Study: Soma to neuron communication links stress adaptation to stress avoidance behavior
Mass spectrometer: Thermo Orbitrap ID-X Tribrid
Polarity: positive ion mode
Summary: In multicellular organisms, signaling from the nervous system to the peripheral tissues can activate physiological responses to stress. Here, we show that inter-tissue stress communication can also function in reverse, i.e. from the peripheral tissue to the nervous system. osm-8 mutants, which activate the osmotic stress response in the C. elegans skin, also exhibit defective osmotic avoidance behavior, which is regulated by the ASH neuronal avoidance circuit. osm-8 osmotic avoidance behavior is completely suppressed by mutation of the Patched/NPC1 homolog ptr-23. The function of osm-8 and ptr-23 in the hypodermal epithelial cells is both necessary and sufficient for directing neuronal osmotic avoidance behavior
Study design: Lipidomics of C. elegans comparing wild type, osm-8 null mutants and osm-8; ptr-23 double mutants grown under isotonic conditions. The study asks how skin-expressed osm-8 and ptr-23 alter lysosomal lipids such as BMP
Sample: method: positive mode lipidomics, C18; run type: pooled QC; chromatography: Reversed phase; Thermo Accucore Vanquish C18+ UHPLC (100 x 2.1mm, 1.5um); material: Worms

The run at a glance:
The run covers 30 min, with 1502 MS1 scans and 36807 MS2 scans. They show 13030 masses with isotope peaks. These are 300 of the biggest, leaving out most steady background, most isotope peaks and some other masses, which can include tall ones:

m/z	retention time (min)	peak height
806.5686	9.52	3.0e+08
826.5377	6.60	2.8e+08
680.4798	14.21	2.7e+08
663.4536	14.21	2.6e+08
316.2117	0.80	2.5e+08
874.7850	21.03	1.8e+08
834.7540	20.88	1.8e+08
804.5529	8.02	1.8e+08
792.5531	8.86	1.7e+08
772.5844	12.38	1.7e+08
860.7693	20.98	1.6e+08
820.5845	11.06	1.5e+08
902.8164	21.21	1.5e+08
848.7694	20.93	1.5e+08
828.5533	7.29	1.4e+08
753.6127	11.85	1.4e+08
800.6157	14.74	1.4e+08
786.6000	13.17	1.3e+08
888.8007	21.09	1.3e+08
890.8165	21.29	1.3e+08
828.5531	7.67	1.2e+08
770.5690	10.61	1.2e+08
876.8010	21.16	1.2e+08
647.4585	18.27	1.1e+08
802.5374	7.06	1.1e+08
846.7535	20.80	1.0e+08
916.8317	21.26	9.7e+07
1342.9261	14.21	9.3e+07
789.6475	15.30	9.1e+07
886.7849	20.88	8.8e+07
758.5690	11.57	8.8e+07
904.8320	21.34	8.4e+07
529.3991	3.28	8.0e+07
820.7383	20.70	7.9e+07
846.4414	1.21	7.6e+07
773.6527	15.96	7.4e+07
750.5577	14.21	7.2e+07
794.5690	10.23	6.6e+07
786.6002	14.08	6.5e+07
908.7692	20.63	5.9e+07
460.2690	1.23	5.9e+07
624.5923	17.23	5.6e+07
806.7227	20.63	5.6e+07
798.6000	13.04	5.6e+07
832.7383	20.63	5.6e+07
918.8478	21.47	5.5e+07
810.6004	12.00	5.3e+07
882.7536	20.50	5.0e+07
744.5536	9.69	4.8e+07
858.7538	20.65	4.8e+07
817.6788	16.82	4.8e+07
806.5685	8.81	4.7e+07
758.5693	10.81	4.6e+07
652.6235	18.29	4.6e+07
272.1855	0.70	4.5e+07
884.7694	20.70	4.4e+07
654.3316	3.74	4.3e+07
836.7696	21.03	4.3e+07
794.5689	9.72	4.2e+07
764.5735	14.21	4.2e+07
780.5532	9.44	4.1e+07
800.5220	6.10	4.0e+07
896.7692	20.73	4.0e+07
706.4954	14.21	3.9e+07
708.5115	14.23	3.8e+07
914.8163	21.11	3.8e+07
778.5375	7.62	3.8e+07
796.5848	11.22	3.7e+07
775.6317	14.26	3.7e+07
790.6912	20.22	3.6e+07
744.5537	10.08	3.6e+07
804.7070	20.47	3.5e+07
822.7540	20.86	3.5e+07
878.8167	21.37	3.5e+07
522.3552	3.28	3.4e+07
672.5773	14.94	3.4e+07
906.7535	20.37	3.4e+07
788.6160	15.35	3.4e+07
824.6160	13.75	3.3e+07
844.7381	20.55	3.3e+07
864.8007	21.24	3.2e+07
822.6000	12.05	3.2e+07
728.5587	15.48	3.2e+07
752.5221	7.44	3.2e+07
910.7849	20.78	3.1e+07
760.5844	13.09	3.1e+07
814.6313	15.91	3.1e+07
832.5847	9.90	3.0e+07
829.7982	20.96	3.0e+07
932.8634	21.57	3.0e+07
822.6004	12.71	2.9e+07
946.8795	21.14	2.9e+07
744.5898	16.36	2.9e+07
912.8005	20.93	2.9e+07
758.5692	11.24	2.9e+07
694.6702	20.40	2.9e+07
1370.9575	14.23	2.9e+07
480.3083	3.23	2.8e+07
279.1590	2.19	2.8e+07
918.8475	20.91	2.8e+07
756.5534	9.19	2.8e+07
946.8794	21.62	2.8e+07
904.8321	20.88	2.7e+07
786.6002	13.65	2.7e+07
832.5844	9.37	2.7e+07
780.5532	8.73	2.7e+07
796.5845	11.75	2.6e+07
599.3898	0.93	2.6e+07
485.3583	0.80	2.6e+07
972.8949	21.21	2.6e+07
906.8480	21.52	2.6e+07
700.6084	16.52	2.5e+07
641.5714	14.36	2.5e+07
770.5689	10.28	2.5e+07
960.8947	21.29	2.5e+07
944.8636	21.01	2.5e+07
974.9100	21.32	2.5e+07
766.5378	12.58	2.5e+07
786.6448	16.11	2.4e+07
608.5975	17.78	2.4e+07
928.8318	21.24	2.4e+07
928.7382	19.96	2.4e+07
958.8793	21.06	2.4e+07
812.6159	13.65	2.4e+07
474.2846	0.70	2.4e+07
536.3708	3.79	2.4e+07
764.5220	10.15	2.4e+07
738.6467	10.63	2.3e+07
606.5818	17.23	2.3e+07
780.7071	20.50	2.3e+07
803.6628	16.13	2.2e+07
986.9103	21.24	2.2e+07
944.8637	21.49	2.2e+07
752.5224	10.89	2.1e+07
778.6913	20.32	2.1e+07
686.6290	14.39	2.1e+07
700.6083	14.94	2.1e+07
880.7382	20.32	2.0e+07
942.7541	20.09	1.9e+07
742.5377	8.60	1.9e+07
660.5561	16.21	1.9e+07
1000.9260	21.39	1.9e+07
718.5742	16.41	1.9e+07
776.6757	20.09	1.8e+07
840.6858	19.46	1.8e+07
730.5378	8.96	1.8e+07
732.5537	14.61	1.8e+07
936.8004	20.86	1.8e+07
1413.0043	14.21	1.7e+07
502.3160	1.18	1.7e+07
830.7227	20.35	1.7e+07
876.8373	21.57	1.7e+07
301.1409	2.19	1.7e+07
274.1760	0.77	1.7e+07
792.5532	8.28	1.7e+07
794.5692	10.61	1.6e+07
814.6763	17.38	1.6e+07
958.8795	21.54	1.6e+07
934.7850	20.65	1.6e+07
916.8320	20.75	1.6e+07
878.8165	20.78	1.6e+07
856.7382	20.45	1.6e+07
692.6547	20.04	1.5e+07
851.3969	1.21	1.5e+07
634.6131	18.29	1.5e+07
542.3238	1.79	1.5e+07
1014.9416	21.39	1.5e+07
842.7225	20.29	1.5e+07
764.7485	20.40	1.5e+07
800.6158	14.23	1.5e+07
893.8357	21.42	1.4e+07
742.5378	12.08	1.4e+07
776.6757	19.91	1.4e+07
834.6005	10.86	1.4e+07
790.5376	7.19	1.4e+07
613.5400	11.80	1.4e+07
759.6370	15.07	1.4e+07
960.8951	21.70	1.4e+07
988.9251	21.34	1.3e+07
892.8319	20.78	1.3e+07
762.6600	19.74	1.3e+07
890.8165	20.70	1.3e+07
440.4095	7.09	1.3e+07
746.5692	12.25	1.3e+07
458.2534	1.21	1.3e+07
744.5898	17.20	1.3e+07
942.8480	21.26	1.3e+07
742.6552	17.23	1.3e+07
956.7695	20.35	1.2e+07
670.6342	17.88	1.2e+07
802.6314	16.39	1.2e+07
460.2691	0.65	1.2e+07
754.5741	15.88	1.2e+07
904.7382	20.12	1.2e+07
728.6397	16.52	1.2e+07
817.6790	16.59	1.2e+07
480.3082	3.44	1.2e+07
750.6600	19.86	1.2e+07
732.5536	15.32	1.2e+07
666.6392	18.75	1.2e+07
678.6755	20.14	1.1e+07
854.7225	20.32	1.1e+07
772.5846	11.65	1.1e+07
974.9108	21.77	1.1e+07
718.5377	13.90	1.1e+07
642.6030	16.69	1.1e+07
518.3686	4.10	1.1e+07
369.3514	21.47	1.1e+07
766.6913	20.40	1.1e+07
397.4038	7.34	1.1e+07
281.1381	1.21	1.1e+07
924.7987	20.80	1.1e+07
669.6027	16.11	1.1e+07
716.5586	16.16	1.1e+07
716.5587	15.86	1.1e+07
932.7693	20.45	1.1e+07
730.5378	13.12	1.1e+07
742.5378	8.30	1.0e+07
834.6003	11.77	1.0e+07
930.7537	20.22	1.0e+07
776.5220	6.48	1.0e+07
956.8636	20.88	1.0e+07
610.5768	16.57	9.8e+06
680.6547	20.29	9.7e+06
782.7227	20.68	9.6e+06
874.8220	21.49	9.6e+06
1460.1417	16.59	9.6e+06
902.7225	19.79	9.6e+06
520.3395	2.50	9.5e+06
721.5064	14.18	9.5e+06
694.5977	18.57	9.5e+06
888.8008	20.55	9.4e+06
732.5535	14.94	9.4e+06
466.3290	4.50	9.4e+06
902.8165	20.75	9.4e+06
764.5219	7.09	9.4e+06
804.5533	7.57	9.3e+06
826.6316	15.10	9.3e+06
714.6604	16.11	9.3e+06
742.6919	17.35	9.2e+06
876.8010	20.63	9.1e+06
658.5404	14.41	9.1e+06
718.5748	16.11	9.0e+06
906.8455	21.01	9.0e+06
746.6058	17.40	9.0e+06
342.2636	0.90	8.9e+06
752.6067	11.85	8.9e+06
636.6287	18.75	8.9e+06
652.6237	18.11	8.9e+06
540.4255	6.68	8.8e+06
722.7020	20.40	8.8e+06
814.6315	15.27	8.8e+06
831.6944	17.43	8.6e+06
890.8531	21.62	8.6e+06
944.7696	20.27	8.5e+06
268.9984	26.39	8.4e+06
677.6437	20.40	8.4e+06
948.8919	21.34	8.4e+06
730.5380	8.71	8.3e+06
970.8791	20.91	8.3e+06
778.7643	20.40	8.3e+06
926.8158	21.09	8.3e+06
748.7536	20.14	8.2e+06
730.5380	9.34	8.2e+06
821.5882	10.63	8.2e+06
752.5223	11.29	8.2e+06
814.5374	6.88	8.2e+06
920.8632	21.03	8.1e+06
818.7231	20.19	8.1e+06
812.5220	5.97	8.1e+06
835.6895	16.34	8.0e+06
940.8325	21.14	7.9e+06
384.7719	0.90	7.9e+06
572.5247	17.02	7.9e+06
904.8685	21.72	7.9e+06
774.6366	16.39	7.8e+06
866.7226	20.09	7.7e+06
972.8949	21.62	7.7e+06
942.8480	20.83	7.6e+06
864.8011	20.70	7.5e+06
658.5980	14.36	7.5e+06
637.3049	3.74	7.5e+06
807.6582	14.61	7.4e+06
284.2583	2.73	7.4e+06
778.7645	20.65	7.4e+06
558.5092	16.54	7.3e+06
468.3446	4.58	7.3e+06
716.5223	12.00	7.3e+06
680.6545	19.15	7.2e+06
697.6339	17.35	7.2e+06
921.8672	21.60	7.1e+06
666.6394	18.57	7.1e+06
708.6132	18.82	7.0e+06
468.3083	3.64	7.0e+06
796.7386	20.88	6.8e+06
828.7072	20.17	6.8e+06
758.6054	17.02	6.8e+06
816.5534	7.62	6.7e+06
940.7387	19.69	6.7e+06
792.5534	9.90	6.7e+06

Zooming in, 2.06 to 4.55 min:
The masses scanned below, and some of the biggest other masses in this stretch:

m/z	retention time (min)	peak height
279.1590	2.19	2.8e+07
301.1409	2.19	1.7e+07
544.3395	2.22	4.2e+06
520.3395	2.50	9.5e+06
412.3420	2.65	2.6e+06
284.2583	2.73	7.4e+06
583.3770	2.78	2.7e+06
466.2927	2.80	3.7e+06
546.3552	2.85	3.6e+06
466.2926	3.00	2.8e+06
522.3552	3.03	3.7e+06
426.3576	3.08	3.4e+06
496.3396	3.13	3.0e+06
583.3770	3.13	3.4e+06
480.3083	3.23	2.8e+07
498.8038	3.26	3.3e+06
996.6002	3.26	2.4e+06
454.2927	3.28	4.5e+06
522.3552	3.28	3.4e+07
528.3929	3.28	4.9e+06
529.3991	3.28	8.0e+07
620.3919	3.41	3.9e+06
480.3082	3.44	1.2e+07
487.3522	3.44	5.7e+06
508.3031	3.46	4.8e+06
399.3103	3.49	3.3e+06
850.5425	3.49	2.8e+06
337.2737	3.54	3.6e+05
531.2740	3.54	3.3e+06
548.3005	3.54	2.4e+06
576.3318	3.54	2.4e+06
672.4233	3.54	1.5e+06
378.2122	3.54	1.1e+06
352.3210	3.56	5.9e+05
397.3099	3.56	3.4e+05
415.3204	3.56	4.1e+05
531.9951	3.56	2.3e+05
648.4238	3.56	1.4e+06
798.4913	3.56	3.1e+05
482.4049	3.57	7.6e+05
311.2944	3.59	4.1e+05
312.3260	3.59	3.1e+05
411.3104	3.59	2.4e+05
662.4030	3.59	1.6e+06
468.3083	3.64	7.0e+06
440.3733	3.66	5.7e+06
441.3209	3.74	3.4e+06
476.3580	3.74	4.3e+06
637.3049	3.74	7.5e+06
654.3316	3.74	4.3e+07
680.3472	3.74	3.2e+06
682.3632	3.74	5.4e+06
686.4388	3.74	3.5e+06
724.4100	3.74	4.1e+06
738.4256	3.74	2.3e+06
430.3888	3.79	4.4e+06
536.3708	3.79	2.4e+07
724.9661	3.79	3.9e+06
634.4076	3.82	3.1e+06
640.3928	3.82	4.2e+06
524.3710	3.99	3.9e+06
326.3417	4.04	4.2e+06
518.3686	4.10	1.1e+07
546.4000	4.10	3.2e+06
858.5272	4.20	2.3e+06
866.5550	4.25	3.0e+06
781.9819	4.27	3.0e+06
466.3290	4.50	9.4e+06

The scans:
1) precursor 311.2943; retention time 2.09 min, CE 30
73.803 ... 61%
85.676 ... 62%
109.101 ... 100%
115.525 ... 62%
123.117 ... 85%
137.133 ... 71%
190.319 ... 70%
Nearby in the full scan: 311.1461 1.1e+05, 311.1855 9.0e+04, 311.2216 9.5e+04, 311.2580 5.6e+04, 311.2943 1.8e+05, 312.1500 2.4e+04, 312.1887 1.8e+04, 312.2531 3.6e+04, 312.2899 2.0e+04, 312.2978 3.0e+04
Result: Composition C20H39O2+; not identified further. Estimated probability 0.99. The spectrum may be mixed.
Peak formulas, by exact mass:
- 109.101 C8H13+
- 123.117 C9H15+
- 137.133 C10H17+

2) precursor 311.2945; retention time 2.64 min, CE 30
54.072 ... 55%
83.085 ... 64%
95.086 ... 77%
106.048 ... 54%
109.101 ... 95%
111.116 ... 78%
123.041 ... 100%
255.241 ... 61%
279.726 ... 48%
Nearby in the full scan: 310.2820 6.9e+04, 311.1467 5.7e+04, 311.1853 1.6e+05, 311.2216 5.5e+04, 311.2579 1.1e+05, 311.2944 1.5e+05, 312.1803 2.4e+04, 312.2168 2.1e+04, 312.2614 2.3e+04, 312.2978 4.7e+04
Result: Tentative composition C20H39O2+. The spectrum may be mixed.

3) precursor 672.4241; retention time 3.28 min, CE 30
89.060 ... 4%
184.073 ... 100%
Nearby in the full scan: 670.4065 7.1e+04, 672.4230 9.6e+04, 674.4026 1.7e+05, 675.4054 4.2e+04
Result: Likely formula C35H62NO9P ([M+H]+, ion C35H63NO9P+). Estimated probability 0.85. Class: Glycerophospholipids.
Peak formulas, by exact mass:
- 184.073 C5H15NO4P+

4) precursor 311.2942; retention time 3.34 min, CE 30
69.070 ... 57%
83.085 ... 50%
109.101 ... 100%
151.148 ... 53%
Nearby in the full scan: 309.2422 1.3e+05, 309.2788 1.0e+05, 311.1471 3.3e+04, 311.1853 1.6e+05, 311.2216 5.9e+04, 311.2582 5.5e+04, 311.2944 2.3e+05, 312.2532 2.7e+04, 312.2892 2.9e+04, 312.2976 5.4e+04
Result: Composition C20H39O2+; not identified further. Estimated probability 0.99.
Peak formulas, by exact mass:
- 69.070 C5H9+
- 83.085 C6H11+
- 109.101 C8H13+
- 151.148 C11H19+

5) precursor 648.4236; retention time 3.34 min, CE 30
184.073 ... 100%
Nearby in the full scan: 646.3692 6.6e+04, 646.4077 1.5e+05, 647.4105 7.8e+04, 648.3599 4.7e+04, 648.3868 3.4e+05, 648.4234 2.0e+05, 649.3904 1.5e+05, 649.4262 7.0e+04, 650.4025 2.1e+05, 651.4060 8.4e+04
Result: Tentative composition C33H63NO9P+. The spectrum may be mixed.
Peak formulas, by exact mass:
- 184.073 C5H15NO4P+

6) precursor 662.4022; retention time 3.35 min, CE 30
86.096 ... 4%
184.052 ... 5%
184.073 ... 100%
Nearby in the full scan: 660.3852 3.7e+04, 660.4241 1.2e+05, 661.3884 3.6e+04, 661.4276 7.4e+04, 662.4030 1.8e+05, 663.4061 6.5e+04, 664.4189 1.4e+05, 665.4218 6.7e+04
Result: Likely formula C33H60NO10P ([M+H]+, ion C33H61NO10P+). Estimated probability 0.89. Class: Glycerophospholipids.
Peak formulas, by exact mass:
- 86.096 C5H12N+
- 184.073 C5H15NO4P+

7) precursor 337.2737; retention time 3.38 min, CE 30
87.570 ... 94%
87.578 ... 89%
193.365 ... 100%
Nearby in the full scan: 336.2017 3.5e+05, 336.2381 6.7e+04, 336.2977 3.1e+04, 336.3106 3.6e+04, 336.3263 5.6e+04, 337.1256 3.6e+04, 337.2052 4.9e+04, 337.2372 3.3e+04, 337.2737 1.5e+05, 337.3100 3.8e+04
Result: Tentative composition C21H37O3+. This scan alone may not settle the call. Much of the strong signal is not assigned to this ion. The spectrum may be mixed.

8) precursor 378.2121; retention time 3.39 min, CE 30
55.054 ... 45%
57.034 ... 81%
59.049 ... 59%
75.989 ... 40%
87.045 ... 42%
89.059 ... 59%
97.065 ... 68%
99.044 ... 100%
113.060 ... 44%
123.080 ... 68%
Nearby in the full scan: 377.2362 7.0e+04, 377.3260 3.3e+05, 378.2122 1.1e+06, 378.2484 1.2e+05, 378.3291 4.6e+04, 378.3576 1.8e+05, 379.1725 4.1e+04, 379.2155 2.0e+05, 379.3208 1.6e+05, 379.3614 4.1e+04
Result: Composition C17H32NO8+; not identified further. Estimated probability 0.98.
Peak formulas, by exact mass:
- 55.054 C4H7+
- 57.034 C3H5O+
- 59.049 C3H7O+
- 87.045 C4H7O2+
- 89.059 C4H9O2+
- 97.065 C6H9O+
- 99.044 C5H7O2+
- 113.060 C6H9O2+
- 123.080 C8H11O+

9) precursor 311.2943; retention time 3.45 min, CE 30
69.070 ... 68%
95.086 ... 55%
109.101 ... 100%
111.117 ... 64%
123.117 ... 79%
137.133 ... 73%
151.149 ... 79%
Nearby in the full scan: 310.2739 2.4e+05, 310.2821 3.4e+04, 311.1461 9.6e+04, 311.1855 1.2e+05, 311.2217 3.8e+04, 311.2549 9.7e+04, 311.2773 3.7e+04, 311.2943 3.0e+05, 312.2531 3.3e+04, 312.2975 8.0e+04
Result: Composition C20H39O2+; not identified further. Estimated probability 0.99.
Peak formulas, by exact mass:
- 69.070 C5H9+
- 95.086 C7H11+
- 109.101 C8H13+
- 111.117 C8H15+
- 123.117 C9H15+
- 137.133 C10H17+
- 151.149 C11H19+

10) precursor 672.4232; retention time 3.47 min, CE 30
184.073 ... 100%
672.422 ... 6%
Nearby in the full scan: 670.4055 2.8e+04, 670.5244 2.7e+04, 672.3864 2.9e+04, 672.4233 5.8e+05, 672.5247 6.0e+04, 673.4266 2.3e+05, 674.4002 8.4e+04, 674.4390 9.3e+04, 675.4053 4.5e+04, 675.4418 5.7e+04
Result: Composition C35H63NO9P+; not identified further. Estimated probability 0.96. Class: Glycerophospholipids.
Peak formulas, by exact mass:
- 184.073 C5H15NO4P+
- 672.422 C35H63NO9P+ precursor

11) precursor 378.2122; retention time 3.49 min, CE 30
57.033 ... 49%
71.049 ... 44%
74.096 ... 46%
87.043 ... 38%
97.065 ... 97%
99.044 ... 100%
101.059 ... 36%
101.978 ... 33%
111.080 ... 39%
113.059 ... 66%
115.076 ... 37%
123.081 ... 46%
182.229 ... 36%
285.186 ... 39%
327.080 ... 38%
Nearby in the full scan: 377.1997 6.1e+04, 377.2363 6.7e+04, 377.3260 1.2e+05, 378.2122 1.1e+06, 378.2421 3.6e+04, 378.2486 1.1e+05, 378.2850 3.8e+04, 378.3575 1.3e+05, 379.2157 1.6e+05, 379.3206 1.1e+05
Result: Composition C17H32NO8+; not identified further. Estimated probability 0.98.
Peak formulas, by exact mass:
- 57.033 C3H5O+
- 71.049 C4H7O+
- 87.043 C4H7O2+
- 97.065 C6H9O+
- 99.044 C5H7O2+
- 101.059 C5H9O2+
- 111.080 C7H11O+
- 113.059 C6H9O2+
- 115.076 C6H11O2+
- 123.081 C8H11O+

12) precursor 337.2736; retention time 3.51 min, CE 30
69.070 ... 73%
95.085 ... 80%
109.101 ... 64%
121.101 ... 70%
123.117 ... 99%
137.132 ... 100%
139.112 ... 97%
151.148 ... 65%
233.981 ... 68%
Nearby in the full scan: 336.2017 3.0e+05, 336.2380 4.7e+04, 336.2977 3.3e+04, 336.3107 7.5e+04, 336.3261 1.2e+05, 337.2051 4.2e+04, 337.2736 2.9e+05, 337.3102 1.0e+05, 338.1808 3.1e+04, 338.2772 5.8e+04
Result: Composition C21H37O3+; not identified further. Possibly formed in the source. Estimated probability 0.99.
Peak formulas, by exact mass:
- 69.070 C5H9+
- 95.085 C7H11+
- 109.101 C8H13+
- 121.101 C9H13+
- 123.117 C9H15+
- 137.132 C10H17+
- 139.112 C9H15O+
- 151.148 C11H19+

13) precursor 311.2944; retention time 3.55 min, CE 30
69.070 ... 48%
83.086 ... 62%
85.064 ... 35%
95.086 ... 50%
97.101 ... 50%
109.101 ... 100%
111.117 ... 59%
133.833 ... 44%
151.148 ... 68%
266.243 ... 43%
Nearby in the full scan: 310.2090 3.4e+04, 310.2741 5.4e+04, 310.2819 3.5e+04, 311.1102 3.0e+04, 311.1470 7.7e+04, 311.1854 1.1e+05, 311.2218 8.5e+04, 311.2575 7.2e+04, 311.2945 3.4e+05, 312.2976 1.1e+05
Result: Composition C20H39O2+; not identified further. Estimated probability 1.00.
Peak formulas, by exact mass:
- 69.070 C5H9+
- 83.086 C6H11+
- 95.086 C7H11+
- 97.101 C7H13+
- 109.101 C8H13+
- 111.117 C8H15+
- 151.148 C11H19+

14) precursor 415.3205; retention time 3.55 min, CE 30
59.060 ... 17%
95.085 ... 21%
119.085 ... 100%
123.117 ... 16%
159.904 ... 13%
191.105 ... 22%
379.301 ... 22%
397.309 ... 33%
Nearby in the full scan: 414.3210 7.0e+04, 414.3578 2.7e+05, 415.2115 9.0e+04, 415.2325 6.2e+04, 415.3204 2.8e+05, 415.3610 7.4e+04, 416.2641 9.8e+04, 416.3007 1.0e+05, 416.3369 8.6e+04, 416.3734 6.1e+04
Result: Composition C27H43O3+; not identified further. Estimated probability 0.99. Class: Steroids and steroid derivatives.
Peak formulas, by exact mass:
- 95.085 C7H11+
- 119.085 C9H11+
- 123.117 C9H15+
- 397.309 C27H41O2+ (H2O lost)

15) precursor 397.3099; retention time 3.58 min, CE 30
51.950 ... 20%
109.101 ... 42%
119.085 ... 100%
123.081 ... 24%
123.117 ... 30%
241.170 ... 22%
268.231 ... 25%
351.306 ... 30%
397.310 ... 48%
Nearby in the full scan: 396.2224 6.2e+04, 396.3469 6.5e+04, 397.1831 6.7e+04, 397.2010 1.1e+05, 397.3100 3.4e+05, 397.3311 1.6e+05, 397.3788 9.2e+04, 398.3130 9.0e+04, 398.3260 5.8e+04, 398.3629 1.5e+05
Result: Composition C27H41O2+; not identified further. This scan alone may not settle the call. Estimated probability 0.97. The spectrum may be mixed.
Peak formulas, by exact mass:
- 109.101 C8H13+
- 119.085 C9H11+
- 123.081 C8H11O+
- 123.117 C9H15+
- 397.310 C27H41O2+ precursor

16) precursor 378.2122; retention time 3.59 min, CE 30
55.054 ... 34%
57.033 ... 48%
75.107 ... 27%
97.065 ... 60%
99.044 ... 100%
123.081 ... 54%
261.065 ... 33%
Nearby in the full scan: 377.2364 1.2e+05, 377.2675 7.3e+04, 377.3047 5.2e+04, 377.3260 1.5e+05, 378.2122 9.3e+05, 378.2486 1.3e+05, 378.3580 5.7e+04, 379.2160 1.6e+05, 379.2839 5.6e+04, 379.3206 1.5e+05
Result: Likely formula C17H28O8 ([M+NH4]+, ion C17H32NO8+). Estimated probability 0.87.
Ranked candidates for C17H28O8 [M+NH4]+:
- 0.28 C(OCC(COCC1CO1)(COCC1CO1)COCC1CO1)C1CO1
- 0.05 CCC(=O)OCC(COC(=O)CC)(COC(=O)CC)COC(=O)CC
- 0.67 none of these
Peak formulas, by exact mass:
- 55.054 C4H7+
- 57.033 C3H5O+
- 97.065 C6H9O+
- 99.044 C5H7O2+
- 123.081 C8H11O+

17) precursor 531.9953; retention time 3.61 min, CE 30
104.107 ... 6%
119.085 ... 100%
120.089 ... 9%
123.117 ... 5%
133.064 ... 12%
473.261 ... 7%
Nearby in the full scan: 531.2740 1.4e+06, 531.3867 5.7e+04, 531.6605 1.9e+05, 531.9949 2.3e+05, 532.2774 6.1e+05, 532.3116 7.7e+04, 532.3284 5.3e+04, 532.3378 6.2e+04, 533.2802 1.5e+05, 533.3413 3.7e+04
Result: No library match. No confident formula. Small ions: 119.085 C9H11+, 104.107 C5H14NO+. The spectrum may be mixed.

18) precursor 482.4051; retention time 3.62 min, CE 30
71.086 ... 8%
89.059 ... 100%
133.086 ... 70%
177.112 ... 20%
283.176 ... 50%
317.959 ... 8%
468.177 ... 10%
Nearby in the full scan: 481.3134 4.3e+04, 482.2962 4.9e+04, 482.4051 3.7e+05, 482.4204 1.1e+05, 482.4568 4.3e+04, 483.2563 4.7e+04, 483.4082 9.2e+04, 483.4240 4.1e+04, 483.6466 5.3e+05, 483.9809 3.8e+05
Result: Likely formula C25H52O7 ([M+NH4]+, ion C25H56NO7+). Estimated probability 0.93. Class: Organooxygen compounds.
Ranked candidates for C25H52O7 [M+NH4]+:
- 0.28 CCCCCCCCCCCCCOCCOCCOCCOCCOCCOCCO
- 0.06 CCCCCCCCCCCC(C)OCCOCCOCCOCCOCCOCCO (in silico)
- 0.66 none of these
Peak formulas, by exact mass:
- 71.086 C5H11+
- 283.176 C12H27O7+

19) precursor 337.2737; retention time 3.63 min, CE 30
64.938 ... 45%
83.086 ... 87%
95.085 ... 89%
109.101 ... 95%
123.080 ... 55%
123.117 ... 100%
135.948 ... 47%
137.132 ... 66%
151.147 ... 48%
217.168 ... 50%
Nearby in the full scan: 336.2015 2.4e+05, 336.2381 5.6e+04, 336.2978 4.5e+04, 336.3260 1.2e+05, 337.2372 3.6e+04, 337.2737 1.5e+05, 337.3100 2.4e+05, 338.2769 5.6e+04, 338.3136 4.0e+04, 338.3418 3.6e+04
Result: Composition C21H37O3+; not identified further. Possibly formed in the source. Estimated probability 0.98.
Peak formulas, by exact mass:
- 83.086 C6H11+
- 95.085 C7H11+
- 109.101 C8H13+
- 123.080 C8H11O+
- 123.117 C9H15+
- 137.132 C10H17+
- 151.147 C11H19+

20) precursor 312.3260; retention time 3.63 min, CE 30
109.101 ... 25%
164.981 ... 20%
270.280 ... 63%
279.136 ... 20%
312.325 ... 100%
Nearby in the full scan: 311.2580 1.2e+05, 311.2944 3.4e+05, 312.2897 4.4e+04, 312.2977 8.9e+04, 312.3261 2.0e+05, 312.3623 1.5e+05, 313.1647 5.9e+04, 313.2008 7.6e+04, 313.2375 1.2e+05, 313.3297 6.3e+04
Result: Composition C20H42NO+; not identified further. The spectrum may be mixed.

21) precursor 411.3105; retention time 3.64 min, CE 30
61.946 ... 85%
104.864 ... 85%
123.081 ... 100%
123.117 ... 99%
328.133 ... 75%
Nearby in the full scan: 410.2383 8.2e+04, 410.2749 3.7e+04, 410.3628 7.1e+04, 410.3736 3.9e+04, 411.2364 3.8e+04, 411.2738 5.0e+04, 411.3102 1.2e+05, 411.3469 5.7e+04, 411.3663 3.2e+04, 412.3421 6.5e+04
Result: Tentative composition C24H43O5+. Much of the strong signal is not assigned to this ion. The spectrum may be mixed.

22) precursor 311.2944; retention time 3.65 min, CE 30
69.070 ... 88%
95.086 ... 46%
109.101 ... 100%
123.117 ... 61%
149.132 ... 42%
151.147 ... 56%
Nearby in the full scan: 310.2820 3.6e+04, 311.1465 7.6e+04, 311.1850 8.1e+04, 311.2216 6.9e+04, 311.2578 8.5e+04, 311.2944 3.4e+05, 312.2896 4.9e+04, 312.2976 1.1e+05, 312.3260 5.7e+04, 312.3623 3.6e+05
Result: Composition C20H39O2+; not identified further. Estimated probability 0.99.
Peak formulas, by exact mass:
- 69.070 C5H9+
- 95.086 C7H11+
- 109.101 C8H13+
- 123.117 C9H15+
- 149.132 C11H17+
- 151.147 C11H19+

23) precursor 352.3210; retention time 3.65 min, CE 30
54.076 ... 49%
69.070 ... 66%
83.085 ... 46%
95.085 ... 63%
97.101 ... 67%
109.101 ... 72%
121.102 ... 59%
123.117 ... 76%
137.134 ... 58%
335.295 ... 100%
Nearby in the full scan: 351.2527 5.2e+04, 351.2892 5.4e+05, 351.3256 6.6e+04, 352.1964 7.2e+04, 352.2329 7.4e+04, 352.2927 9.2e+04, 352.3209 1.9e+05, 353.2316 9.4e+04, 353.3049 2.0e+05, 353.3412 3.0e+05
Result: Likely formula C22H38O2 ([M+NH4]+, ion C22H42NO2+). Estimated probability 0.91.
Ranked candidates for C22H38O2 [M+NH4]+:
- 0.23 CCOC(=O)CC(C)CCC1C(C)=CCC2C(C)(C)CCCC12C
- 0.77 none of these
Peak formulas, by exact mass:
- 69.070 C5H9+
- 83.085 C6H11+
- 95.085 C7H11+
- 97.101 C7H13+
- 109.101 C8H13+
- 121.102 C9H13+
- 123.117 C9H15+
- 335.295 C22H39O2+ (NH3 lost)

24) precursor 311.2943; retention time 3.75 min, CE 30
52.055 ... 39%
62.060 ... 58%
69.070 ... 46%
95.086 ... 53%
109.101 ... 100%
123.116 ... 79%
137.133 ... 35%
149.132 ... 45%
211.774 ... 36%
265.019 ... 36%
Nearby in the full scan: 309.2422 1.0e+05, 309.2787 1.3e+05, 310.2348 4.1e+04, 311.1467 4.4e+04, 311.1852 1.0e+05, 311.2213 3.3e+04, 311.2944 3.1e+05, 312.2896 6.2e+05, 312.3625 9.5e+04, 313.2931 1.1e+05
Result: Composition C20H39O2+; not identified further. Estimated probability 0.99.
Peak formulas, by exact mass:
- 69.070 C5H9+
- 95.086 C7H11+
- 109.101 C8H13+
- 123.116 C9H15+
- 137.133 C10H17+
- 149.132 C11H17+

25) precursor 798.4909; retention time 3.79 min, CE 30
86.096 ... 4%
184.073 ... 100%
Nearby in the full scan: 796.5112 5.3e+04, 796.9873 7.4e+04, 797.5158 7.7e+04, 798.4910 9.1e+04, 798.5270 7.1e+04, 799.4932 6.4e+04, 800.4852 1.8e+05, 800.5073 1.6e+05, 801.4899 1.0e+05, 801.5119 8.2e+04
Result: Tentatively the lipid PS 36:5;O (C42H72NO11P, [M+H]+). Estimated probability 0.62.
Peak formulas, by exact mass:
- 86.096 C5H12N+
- 184.073 C5H15NO4P+

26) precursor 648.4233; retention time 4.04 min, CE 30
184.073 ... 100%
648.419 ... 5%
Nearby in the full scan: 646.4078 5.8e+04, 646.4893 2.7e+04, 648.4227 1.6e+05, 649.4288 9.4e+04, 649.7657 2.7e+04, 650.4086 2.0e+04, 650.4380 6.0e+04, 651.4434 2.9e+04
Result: Tentative composition C33H63NO9P+. This scan alone may not settle the call. Estimated probability 0.70.
Peak formulas, by exact mass:
- 184.073 C5H15NO4P+
- 648.419 C33H63NO9P+ precursor

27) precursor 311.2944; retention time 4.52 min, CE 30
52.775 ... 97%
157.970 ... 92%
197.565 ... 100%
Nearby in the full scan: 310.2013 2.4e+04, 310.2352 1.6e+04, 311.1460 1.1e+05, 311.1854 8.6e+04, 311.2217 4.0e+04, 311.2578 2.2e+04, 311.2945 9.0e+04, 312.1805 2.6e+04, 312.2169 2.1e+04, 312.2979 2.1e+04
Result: Tentative composition C20H39O2+. This scan alone may not settle the call. Much of the strong signal is not assigned to this ion. The spectrum may be mixed.

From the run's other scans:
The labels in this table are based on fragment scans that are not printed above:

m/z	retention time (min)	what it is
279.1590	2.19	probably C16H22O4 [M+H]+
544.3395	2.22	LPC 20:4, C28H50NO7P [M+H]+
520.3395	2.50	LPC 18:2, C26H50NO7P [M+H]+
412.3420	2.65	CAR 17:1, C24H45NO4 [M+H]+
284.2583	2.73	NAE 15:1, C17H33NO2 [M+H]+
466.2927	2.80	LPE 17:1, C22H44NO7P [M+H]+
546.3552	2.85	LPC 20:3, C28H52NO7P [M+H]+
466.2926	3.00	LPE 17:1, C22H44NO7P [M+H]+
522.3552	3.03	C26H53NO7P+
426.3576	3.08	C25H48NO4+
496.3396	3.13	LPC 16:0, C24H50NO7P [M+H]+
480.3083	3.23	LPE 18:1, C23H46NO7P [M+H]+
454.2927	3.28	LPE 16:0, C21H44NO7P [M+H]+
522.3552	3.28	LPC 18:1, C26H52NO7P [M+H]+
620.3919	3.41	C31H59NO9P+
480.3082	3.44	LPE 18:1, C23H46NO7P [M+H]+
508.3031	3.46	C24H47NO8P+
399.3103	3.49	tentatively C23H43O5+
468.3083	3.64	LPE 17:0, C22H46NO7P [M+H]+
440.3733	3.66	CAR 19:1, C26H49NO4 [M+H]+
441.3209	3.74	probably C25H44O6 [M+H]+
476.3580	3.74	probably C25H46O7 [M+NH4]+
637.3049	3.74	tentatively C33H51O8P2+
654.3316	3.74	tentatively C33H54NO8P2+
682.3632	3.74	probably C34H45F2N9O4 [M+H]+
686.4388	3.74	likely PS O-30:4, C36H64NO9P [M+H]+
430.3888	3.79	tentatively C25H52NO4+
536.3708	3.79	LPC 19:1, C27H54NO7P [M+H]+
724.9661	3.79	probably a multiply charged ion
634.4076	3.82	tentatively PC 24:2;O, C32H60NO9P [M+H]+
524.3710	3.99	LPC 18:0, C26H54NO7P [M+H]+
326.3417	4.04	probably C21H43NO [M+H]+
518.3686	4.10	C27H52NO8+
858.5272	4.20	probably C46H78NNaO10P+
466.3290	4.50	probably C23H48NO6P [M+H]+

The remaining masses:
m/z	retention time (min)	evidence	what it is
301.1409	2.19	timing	probably [M+Na]+ of the molecule that gives 279.1590 (C16H22O4)
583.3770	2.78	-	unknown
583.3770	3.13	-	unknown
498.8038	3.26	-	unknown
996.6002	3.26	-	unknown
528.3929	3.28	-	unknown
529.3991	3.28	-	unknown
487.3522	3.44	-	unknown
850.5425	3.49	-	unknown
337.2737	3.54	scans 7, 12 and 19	tentatively C21H37O3+ (the spectrum may be mixed)
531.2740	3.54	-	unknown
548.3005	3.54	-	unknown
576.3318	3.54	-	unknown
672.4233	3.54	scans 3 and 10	probably C35H62NO9P [M+H]+
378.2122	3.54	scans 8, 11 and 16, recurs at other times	probably C17H28O8 [M+NH4]+ (perhaps background, or a peak's tail)
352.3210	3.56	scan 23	probably C22H38O2 [M+NH4]+
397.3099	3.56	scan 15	probably C27H41O2+ (the spectrum may be mixed)
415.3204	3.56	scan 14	C27H43O3+
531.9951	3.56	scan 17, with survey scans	probably an isotope peak of 531.6606
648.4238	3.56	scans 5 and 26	tentatively C33H63NO9P+ (the spectrum may be mixed)
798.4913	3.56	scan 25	tentatively PS 36:5;O, C42H72NO11P [M+H]+
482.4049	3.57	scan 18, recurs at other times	probably C25H52O7 [M+NH4]+ (perhaps background, or a peak's tail)
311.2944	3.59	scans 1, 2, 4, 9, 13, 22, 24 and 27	C20H39O2+ (the spectrum may be mixed)
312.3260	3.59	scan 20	probably C20H42NO+ (the spectrum may be mixed)
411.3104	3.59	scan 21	tentatively C24H43O5+ (the spectrum may be mixed)
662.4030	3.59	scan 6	probably C33H60NO10P [M+H]+
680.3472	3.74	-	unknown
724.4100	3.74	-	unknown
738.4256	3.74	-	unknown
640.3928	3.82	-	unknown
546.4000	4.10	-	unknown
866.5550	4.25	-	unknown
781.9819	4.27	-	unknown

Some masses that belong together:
- At 2.19 min, 2 masses probably come from one molecule, C16H22O4: 279.1590 [M+H]+ and 301.1409 [M+Na]+.